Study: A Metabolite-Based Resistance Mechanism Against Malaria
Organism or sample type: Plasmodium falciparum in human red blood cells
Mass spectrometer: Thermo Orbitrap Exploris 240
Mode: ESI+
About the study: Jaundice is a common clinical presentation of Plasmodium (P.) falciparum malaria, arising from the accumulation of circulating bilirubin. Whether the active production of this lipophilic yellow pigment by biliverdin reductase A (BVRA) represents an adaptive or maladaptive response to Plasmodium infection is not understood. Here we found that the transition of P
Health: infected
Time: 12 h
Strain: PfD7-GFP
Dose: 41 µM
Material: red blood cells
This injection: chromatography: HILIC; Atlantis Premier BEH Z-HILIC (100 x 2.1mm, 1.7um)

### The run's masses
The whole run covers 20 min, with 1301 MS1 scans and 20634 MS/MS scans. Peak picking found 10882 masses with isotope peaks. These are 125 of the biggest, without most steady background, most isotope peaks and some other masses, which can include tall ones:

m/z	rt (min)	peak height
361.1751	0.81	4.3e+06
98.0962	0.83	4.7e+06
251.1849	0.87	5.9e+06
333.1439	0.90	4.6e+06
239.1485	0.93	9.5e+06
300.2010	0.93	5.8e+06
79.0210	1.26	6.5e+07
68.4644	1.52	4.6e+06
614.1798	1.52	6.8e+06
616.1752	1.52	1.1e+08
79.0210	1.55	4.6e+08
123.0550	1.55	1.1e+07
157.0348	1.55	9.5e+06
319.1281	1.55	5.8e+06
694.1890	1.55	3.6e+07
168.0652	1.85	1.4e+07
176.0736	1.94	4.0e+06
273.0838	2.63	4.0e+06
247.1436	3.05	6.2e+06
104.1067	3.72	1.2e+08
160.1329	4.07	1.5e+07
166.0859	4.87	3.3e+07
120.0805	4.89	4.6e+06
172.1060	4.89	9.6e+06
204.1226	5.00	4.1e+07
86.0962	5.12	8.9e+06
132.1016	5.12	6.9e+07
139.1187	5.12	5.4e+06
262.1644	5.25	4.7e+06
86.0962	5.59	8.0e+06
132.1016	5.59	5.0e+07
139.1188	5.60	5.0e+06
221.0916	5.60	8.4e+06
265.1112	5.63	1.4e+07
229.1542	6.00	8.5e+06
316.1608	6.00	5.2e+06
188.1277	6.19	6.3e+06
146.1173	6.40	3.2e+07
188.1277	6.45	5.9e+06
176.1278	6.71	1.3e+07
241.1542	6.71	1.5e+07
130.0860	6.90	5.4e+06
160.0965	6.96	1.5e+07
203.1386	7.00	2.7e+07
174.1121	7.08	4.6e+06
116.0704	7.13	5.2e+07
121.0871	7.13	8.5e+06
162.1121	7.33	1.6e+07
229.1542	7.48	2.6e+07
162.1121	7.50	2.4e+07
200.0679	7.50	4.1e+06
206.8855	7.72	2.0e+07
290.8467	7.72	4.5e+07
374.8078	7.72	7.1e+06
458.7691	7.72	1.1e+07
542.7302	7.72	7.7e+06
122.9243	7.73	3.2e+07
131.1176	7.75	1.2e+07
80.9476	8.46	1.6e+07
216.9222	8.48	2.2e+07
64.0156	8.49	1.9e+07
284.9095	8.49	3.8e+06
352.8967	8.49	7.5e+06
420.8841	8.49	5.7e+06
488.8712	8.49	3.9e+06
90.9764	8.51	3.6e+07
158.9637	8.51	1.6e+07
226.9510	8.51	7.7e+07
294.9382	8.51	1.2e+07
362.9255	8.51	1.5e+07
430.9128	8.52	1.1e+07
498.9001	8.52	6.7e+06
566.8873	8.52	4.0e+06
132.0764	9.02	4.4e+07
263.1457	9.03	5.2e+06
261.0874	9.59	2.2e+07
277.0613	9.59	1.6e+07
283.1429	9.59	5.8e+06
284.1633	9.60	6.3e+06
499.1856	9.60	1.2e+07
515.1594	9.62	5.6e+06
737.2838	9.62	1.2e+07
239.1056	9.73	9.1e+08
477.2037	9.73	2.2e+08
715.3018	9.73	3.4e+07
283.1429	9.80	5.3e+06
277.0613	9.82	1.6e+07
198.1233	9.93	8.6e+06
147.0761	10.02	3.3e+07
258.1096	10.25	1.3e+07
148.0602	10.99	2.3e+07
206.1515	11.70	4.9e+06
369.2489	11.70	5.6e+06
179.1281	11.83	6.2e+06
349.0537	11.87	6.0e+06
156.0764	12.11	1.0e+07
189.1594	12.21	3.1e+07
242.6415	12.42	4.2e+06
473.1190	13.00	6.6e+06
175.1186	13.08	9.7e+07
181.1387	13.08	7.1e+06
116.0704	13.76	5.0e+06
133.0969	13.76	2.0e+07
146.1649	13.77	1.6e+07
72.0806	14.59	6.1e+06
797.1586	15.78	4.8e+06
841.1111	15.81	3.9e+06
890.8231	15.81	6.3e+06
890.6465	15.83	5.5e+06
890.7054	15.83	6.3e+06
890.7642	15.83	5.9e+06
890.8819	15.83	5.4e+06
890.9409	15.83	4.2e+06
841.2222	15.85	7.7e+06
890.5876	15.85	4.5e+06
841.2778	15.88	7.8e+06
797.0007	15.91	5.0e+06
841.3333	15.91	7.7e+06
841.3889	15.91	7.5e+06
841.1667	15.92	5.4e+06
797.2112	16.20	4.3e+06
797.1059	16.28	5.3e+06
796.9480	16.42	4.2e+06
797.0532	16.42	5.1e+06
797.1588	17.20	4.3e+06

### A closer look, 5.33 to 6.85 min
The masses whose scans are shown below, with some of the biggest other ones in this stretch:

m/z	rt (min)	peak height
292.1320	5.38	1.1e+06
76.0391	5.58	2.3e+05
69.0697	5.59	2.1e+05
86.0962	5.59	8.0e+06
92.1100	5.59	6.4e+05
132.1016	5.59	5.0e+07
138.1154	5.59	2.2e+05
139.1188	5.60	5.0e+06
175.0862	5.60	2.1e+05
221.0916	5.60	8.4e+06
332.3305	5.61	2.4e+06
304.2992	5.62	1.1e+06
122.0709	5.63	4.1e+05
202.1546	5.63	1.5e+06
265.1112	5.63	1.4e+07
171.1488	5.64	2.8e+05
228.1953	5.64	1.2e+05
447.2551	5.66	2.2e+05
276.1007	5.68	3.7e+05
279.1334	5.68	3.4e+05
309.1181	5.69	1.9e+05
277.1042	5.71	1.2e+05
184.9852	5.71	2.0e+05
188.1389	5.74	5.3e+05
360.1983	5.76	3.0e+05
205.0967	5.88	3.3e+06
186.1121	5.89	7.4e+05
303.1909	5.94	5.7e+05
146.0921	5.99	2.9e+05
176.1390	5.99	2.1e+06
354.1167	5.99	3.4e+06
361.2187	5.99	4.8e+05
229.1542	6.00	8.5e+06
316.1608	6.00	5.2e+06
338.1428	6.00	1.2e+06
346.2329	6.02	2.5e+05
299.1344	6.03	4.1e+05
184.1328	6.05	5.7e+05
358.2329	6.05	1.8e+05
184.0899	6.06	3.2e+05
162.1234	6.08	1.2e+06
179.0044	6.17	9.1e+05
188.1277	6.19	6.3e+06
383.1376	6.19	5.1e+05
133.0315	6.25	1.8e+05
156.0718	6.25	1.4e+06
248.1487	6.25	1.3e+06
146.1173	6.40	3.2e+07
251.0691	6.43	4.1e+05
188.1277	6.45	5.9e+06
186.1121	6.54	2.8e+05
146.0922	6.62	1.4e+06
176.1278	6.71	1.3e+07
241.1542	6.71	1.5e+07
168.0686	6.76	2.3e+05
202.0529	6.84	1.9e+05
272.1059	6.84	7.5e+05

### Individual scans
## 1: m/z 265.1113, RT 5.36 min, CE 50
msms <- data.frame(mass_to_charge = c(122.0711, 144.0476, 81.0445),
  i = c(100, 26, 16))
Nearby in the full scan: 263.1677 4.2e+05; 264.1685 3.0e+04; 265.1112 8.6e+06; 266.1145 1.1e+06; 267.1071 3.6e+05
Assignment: [M]+ of Thiamine (C12H17N4OS); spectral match. Cc1ncc(C[n+]2csc(CCO)c2C)c(=N)[nH]1. (Organoheterocyclic compounds > Diazines).
Peak formulas, by exact mass:
  81.0445 C4H5N2+ (loss of C8H12N2OS)
  122.0711 C6H8N3+ (*Cc1cnc(C)[nH]c1=N)
  144.0476 C6H10NOS+ (loss of C6H7N3)

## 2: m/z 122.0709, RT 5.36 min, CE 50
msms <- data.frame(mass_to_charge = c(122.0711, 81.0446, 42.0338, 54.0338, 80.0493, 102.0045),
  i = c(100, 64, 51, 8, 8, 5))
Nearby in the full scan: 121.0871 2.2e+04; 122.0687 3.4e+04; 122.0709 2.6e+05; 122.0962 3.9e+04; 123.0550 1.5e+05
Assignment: Appears at about the same time as scan 1, which has this ion among its fragments, so it may be a piece formed before the scan. From this scan alone: Ion formula C6H8N3+; adduct and structure open. (p = 1.00).
Peak formulas, by exact mass:
  42.0338 C2H4N+ (loss of C4H4N2)
  54.0338 C3H4N+ (loss of C3H4N2)
  80.0493 C5H6N+ (loss of CH2N2)
  81.0446 C4H5N2+ (loss of C2H3N)
  122.0711 C6H8N3+ (precursor)

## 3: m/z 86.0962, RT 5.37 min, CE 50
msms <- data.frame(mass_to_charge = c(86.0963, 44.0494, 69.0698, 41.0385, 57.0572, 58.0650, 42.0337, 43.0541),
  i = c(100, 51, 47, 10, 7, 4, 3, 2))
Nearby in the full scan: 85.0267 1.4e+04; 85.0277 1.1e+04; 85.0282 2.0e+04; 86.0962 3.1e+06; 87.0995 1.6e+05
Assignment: Ion formula C5H12N+; adduct and structure open. Possibly formed in the source. (p = 1.00).
Peak formulas, by exact mass:
  41.0385 C3H5+ (loss of C2H7N)
  42.0337 C2H4N+ (loss of C3H8)
  44.0494 C2H6N+ (loss of C3H6)
  58.0650 C3H8N+ (loss of C2H4)
  69.0698 C5H9+ (loss of NH3)
  86.0963 C5H12N+ (precursor)

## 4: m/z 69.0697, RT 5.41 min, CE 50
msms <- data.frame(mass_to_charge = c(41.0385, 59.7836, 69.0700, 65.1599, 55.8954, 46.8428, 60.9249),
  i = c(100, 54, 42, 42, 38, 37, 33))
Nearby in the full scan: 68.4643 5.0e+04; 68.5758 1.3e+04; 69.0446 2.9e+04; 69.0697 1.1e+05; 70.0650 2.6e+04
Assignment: Appears at about the same time as scan 3, whose fragments include this mass, so it may be a piece formed before the scan. Going by this scan only: Ion formula C5H9+; adduct and structure open. Possibly formed in the source.

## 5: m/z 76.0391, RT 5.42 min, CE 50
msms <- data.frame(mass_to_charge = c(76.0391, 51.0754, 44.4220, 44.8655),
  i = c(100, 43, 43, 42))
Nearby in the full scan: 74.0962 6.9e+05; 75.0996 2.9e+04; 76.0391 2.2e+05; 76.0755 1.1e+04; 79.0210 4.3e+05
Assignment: Best ion formula, uncertain: C2H6NO2+. A better scan would help confirm this. Much of the strong signal is not assigned to this ion.

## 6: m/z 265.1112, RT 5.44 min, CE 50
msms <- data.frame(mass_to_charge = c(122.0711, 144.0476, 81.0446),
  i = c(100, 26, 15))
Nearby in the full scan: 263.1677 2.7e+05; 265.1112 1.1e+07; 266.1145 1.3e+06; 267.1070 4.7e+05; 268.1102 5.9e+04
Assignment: Ion formula C12H17N4OS+; adduct and structure open. (p = 1.00). Likely class: Diazines.
Peak formulas, by exact mass:
  81.0446 C4H5N2+ (loss of C8H12N2OS)
  122.0711 C6H8N3+ (loss of C6H9NOS)
  144.0476 C6H10NOS+ (loss of C6H7N3)

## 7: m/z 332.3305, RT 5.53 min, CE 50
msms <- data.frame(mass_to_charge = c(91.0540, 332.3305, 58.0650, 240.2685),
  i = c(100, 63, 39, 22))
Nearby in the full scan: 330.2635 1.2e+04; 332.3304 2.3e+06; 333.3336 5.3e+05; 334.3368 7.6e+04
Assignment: [M]+ of C23H42N: Benzyl-dimethyl-tetradecylammonium, CCCCCCCCCCCCCC[N+](C)(C)Cc1ccccc1, or an isomer much like it. (p = 0.96). Likely class: Benzene and substituted derivatives.
Peak formulas, by exact mass:
  58.0650 C3H8N+
  91.0540 C7H7+
  240.2685 C16H34N+ (loss of C7H8)
  332.3305 C23H42N+ (precursor)

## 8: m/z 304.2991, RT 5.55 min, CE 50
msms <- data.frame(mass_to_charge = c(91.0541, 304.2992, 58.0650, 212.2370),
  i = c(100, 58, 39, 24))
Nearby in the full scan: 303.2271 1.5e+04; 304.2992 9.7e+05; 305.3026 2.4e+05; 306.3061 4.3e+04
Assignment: [M]+ of C21H38N: Benzododecinium, CCCCCCCCCCCC[N+](C)(C)Cc1ccccc1, or an isomer much like it. (p = 0.97). Likely class: Benzene and substituted derivatives.
Peak formulas, by exact mass:
  58.0650 C3H8N+
  91.0541 C7H7+
  212.2370 C14H30N+ (loss of C7H8)
  304.2992 C21H38N+ (precursor)

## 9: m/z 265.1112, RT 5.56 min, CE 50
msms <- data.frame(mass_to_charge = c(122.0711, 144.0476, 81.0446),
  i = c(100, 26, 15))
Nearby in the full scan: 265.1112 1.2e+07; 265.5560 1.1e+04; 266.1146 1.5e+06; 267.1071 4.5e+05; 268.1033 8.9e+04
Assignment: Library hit: Thiamine; C12H17N4OS; [M]+; C(c1cnc(C)[nH]c1=N)[n+]1csc(CCO)c1C. (Organoheterocyclic compounds > Diazines).
Peak formulas, by exact mass:
  81.0446 C4H5N2+ (loss of C8H12N2OS)
  122.0711 C6H8N3+ (*Cc1cnc(C)[nH]c1=N)
  144.0476 C6H10NOS+ (loss of C6H7N3)

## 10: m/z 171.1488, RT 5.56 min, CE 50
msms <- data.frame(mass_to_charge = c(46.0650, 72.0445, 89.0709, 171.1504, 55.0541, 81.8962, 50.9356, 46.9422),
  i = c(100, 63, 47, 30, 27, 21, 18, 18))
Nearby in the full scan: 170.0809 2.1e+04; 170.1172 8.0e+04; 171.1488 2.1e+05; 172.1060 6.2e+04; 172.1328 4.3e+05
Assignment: Likely formula C9H18N2O ([M+H]+, ion C9H19N2O+). (p = 0.97). Likely class: Organic carbonic acids and derivatives.
Candidates for C9H18N2O [M+H]+, with the chance of each:
  3-Cyclohexyl-1,1-dimethylurea, CN(C)C(=O)NC1CCCCC1, p=0.30
  not listed, p=0.70
Peak formulas, by exact mass:
  46.0650 C2H8N+ (loss of C7H11NO)
  55.0541 C4H7+ (loss of C5H12N2O)
  72.0445 C3H6NO+ (loss of C6H13N)
  89.0709 C3H9N2O+ (loss of C6H10)
  171.1504 C9H19N2O+ (precursor)

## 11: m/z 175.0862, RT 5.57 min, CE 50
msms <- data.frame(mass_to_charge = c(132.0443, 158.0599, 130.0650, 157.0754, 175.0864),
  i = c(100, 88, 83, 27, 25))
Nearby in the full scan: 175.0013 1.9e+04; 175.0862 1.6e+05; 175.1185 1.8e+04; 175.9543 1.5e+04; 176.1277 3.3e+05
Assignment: Ion formula C10H11N2O+; adduct and structure open. Possibly formed in the source. (p = 0.99).
Peak formulas, by exact mass:
  130.0650 C9H8N+ (loss of CH3NO)
  132.0443 C8H6NO+ (loss of C2H5N)
  157.0754 C10H9N2+ (loss of H2O)
  158.0599 C10H8NO+ (loss of NH3)
  175.0864 C10H11N2O+ (precursor)

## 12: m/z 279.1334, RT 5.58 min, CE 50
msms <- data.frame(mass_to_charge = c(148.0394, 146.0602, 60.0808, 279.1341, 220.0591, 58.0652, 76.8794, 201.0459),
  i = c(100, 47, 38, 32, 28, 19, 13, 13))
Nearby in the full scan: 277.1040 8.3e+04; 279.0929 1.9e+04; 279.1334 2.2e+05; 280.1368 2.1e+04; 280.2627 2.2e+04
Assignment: Best ion formula, uncertain: C14H19N2O4+. (p = 0.83).
Peak formulas, by exact mass:
  58.0652 C3H8N+
  60.0808 C3H10N+
  146.0602 C9H8NO+ (loss of C5H11NO3)
  148.0394 C8H6NO2+ (loss of C6H13NO2)
  279.1341 C14H19N2O4+ (precursor)

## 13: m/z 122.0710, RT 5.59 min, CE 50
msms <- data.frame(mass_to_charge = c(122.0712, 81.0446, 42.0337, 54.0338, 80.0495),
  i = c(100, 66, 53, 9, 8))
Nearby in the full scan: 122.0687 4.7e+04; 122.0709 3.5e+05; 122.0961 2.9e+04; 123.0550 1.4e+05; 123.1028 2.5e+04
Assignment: This mass peaks at the same time as that of scan 1, which has this ion among its fragments, so it may be a piece broken off in the ion source. From this scan alone: Ion formula C6H8N3+; adduct and structure open. Possibly formed in the source. (p = 1.00).
Peak formulas, by exact mass:
  42.0337 C2H4N+ (loss of C4H4N2)
  54.0338 C3H4N+ (loss of C3H4N2)
  80.0495 C5H6N+ (loss of CH2N2)
  81.0446 C4H5N2+ (loss of C2H3N)
  122.0712 C6H8N3+ (precursor)

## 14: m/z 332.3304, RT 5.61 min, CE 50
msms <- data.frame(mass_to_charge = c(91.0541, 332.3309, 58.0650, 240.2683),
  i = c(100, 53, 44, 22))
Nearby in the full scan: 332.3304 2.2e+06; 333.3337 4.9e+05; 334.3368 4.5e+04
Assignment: [M]+ of C23H42N: Benzyl-dimethyl-tetradecylammonium, CCCCCCCCCCCCCC[N+](C)(C)Cc1ccccc1, or an isomer much like it. (p = 0.96). Likely class: Benzene and substituted derivatives.
Peak formulas, by exact mass:
  58.0650 C3H8N+
  91.0541 C7H7+
  240.2683 C16H34N+ (loss of C7H8)
  332.3309 C23H42N+ (precursor)

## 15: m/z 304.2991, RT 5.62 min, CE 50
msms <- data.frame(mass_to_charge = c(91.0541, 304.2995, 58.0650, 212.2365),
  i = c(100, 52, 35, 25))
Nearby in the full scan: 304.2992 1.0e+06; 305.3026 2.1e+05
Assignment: [M]+ of C21H38N: Benzododecinium, CCCCCCCCCCCC[N+](C)(C)Cc1ccccc1, or an isomer much like it. (p = 0.97). Likely class: Benzene and substituted derivatives.
Peak formulas, by exact mass:
  58.0650 C3H8N+
  91.0541 C7H7+
  212.2365 C14H30N+ (loss of C7H8)
  304.2995 C21H38N+ (precursor)

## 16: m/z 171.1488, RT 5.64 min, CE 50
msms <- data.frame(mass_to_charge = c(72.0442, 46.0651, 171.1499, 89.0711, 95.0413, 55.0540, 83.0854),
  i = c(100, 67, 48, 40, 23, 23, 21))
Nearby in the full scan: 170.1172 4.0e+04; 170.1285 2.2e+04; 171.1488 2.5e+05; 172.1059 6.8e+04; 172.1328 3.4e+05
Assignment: C9H18N2O, seen as [M+H]+; assigned to 3-Cyclohexyl-1,1-dimethylurea, CN(C)C(=O)NC1CCCCC1. (p = 0.92). Likely class: Organic carbonic acids and derivatives.
Candidates for C9H18N2O [M+H]+, with the chance of each:
  3-Cyclohexyl-1,1-dimethylurea, CN(C)C(=O)NC1CCCCC1, p=0.92
  not listed, p=0.08
Peak formulas, by exact mass:
  46.0651 C2H8N+ (loss of C7H11NO)
  55.0540 C4H7+ (loss of C5H12N2O)
  72.0442 C3H6NO+ (loss of C6H13N)
  83.0854 C6H11+ (*C1CCCCC1)
  89.0711 C3H9N2O+ (loss of C6H10)
  171.1499 C9H19N2O+ (precursor)

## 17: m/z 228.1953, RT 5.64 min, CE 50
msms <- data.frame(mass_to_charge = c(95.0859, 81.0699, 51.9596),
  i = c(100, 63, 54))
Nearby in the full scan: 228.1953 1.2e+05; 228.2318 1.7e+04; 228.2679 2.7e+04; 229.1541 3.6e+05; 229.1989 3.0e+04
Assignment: Ion formula C13H26NO2+; adduct and structure open. (p = 1.00).
Peak formulas, by exact mass:
  81.0699 C6H9+ (loss of C7H17NO2)
  95.0859 C7H11+ (loss of C6H15NO2)

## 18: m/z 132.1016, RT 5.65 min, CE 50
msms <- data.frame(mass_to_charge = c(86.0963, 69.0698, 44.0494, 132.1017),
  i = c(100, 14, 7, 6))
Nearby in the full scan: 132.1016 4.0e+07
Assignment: Ion formula C6H14NO2+; adduct and structure open. (p = 1.00). Likely class: Carboxylic acids and derivatives.
Peak formulas, by exact mass:
  44.0494 C2H6N+ (loss of C4H8O2)
  69.0698 C5H9+ (loss of CH5NO2)
  86.0963 C5H12N+ (loss of CH2O2)
  132.1017 C6H14NO2+ (precursor)

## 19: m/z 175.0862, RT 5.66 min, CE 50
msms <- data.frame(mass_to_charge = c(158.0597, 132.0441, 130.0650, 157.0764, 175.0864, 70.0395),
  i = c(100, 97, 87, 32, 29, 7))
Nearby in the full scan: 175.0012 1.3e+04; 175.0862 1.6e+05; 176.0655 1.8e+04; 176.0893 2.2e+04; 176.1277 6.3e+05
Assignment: Ion formula C10H11N2O+; adduct and structure open. Possibly formed in the source. (p = 0.99).
Peak formulas, by exact mass:
  130.0650 C9H8N+ (loss of CH3NO)
  132.0441 C8H6NO+ (loss of C2H5N)
  157.0764 C10H9N2+ (loss of H2O)
  158.0597 C10H8NO+ (loss of NH3)
  175.0864 C10H11N2O+ (precursor)

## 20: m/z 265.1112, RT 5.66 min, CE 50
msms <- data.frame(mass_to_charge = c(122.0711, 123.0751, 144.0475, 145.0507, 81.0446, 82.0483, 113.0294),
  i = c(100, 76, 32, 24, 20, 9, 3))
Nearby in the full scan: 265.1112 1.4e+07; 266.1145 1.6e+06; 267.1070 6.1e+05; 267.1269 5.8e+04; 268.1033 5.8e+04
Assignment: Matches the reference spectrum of Thiamine. Formula C12H17N4OS, ion [M]+, structure Cc1ncc(C[n+]2csc(CCO)c2C)c(=N)[nH]1. Compound class: Organoheterocyclic compounds > Diazines.
Peak formulas, by exact mass:
  81.0446 C4H5N2+ (loss of C8H12N2OS)
  122.0711 C6H8N3+ (*Cc1cnc(C)[nH]c1=N)
  144.0475 C6H10NOS+ (loss of C6H7N3)
  145.0507 C7H5N4+ (loss of C5H12OS)

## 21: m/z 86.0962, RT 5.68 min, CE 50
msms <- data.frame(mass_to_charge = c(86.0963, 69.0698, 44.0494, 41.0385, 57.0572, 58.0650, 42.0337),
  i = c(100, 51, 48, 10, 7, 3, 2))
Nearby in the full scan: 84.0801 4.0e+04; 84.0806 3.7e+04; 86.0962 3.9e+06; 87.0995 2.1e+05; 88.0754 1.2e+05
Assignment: Comes out with scan 18, whose fragments include this mass, so it may be a piece formed before the scan. Without that clue: Ion formula C5H12N+; adduct and structure open. (p = 1.00).
Peak formulas, by exact mass:
  41.0385 C3H5+ (loss of C2H7N)
  44.0494 C2H6N+ (loss of C3H6)
  58.0650 C3H8N+ (loss of C2H4)
  69.0698 C5H9+ (loss of NH3)
  86.0963 C5H12N+ (precursor)

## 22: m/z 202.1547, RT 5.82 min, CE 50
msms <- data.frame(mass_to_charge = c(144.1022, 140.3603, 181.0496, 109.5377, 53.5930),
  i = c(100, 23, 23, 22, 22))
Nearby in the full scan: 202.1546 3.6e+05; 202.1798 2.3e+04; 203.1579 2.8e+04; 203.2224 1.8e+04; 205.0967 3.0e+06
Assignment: Ion formula C9H20N3O2+; adduct and structure open. A better scan would help confirm this. (p = 0.95).
Peak formulas, by exact mass:
  144.1022 C7H14NO2+ (loss of C2H6N2)

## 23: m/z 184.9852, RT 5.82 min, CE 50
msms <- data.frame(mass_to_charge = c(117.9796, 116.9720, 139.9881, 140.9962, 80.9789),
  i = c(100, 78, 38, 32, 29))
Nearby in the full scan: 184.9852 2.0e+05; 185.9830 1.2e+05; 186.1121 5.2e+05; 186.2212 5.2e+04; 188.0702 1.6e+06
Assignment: Likely inorganic or metal-containing ion. (p = 0.65)

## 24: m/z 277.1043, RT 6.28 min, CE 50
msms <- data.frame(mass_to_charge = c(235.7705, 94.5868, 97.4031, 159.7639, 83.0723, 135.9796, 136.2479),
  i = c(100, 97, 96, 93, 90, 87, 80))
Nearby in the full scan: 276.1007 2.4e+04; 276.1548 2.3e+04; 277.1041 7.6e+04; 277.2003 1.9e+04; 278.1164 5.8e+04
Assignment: Ion formula C10H22KO6+; adduct and structure open. This ion alone may not settle the call. Much of the strong signal is not assigned to this ion.

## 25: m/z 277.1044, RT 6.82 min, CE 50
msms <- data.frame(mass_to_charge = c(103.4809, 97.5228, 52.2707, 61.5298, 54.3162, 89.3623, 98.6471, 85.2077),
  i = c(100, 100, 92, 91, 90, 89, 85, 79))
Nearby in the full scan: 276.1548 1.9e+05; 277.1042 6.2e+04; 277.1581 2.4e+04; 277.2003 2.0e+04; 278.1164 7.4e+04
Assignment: Ion formula C10H22KO6+; adduct and structure open. This ion alone may not settle the call. Much of the strong signal is not assigned to this ion.

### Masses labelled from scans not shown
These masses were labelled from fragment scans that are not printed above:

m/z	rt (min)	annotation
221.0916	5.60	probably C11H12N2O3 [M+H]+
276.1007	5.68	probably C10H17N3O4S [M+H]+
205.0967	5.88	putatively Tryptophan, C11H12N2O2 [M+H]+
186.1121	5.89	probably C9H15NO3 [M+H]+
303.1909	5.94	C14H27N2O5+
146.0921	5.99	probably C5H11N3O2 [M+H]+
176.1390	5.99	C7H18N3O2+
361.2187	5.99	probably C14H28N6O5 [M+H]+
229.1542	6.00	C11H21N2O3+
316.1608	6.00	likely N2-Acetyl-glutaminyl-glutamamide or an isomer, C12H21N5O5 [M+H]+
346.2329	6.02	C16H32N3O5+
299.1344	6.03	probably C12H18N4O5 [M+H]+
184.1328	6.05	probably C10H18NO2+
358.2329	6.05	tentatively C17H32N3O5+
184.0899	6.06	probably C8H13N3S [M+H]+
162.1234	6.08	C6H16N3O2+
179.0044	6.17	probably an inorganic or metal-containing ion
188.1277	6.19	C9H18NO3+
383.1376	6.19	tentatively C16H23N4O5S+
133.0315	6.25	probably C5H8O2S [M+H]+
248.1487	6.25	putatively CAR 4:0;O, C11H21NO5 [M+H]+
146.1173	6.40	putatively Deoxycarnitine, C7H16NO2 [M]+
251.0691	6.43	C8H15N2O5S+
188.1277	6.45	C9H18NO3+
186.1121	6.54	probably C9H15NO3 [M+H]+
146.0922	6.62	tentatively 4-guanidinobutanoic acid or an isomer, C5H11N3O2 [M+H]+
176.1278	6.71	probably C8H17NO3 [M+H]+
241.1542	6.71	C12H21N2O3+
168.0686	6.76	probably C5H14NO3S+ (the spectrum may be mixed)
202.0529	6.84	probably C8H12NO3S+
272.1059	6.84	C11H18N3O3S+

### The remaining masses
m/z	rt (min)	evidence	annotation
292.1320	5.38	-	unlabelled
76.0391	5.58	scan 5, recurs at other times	tentatively C2H6NO2+ (the spectrum may be mixed) (perhaps background, or a peak's tail)
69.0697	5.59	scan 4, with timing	C5H9+, probably an in-source fragment of the molecule that gives 132.1016 (C6H14NO2+)
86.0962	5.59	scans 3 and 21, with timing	C5H12N+, probably an in-source fragment of the molecule that gives 132.1016 (C6H14NO2+)
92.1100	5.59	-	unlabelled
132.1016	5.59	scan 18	C6H14NO2+
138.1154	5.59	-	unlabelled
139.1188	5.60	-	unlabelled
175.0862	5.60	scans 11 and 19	C10H11N2O+
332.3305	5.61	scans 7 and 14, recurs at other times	Benzyl-dimethyl-tetradecylammonium or an isomer, C23H42N [M]+, usually a lab contaminant (perhaps background, or a peak's tail)
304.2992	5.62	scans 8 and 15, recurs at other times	Benzododecinium or an isomer, C21H38N [M]+, usually a lab contaminant (perhaps background, or a peak's tail)
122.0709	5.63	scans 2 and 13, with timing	C6H8N3+, probably an in-source fragment of the molecule that gives 265.1112 (putatively Thiamine)
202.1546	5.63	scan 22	probably C9H20N3O2+
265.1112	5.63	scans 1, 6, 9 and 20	putatively Thiamine, C12H17N4OS [M]+
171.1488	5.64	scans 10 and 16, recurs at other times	3-Cyclohexyl-1,1-dimethylurea, C9H18N2O [M+H]+ (perhaps background, or a peak's tail)
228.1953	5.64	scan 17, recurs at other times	C13H26NO2+ (perhaps background, or a peak's tail)
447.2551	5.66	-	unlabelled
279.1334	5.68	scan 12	tentatively C14H19N2O4+
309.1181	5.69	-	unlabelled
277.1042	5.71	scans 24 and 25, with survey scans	probably an isotope peak of 276.1007, and not the ion that its scan alone suggests
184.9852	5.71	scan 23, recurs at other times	probably an inorganic or metal-containing ion (perhaps background, or a peak's tail)
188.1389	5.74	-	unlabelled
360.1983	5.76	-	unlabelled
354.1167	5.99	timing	probably [M+K]+ of the molecule that gives 316.1608 (likely N2-Acetyl-glutaminyl-glutamamide or an isomer)
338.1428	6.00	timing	probably [M+Na]+ of the molecule that gives 316.1608 (likely N2-Acetyl-glutaminyl-glutamamide or an isomer)
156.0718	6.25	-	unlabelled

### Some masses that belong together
- At 5.63 min, 2 masses probably come from one molecule, putatively Thiamine (C12H17N4OS): 265.1112 [M]+ and 122.0709 fragment.
- At 6.00 min, 3 masses probably come from one molecule, likely N2-Acetyl-glutaminyl-glutamamide or an isomer (C12H21N5O5): 316.1608 [M+H]+, 338.1428 [M+Na]+ and 354.1167 [M+K]+.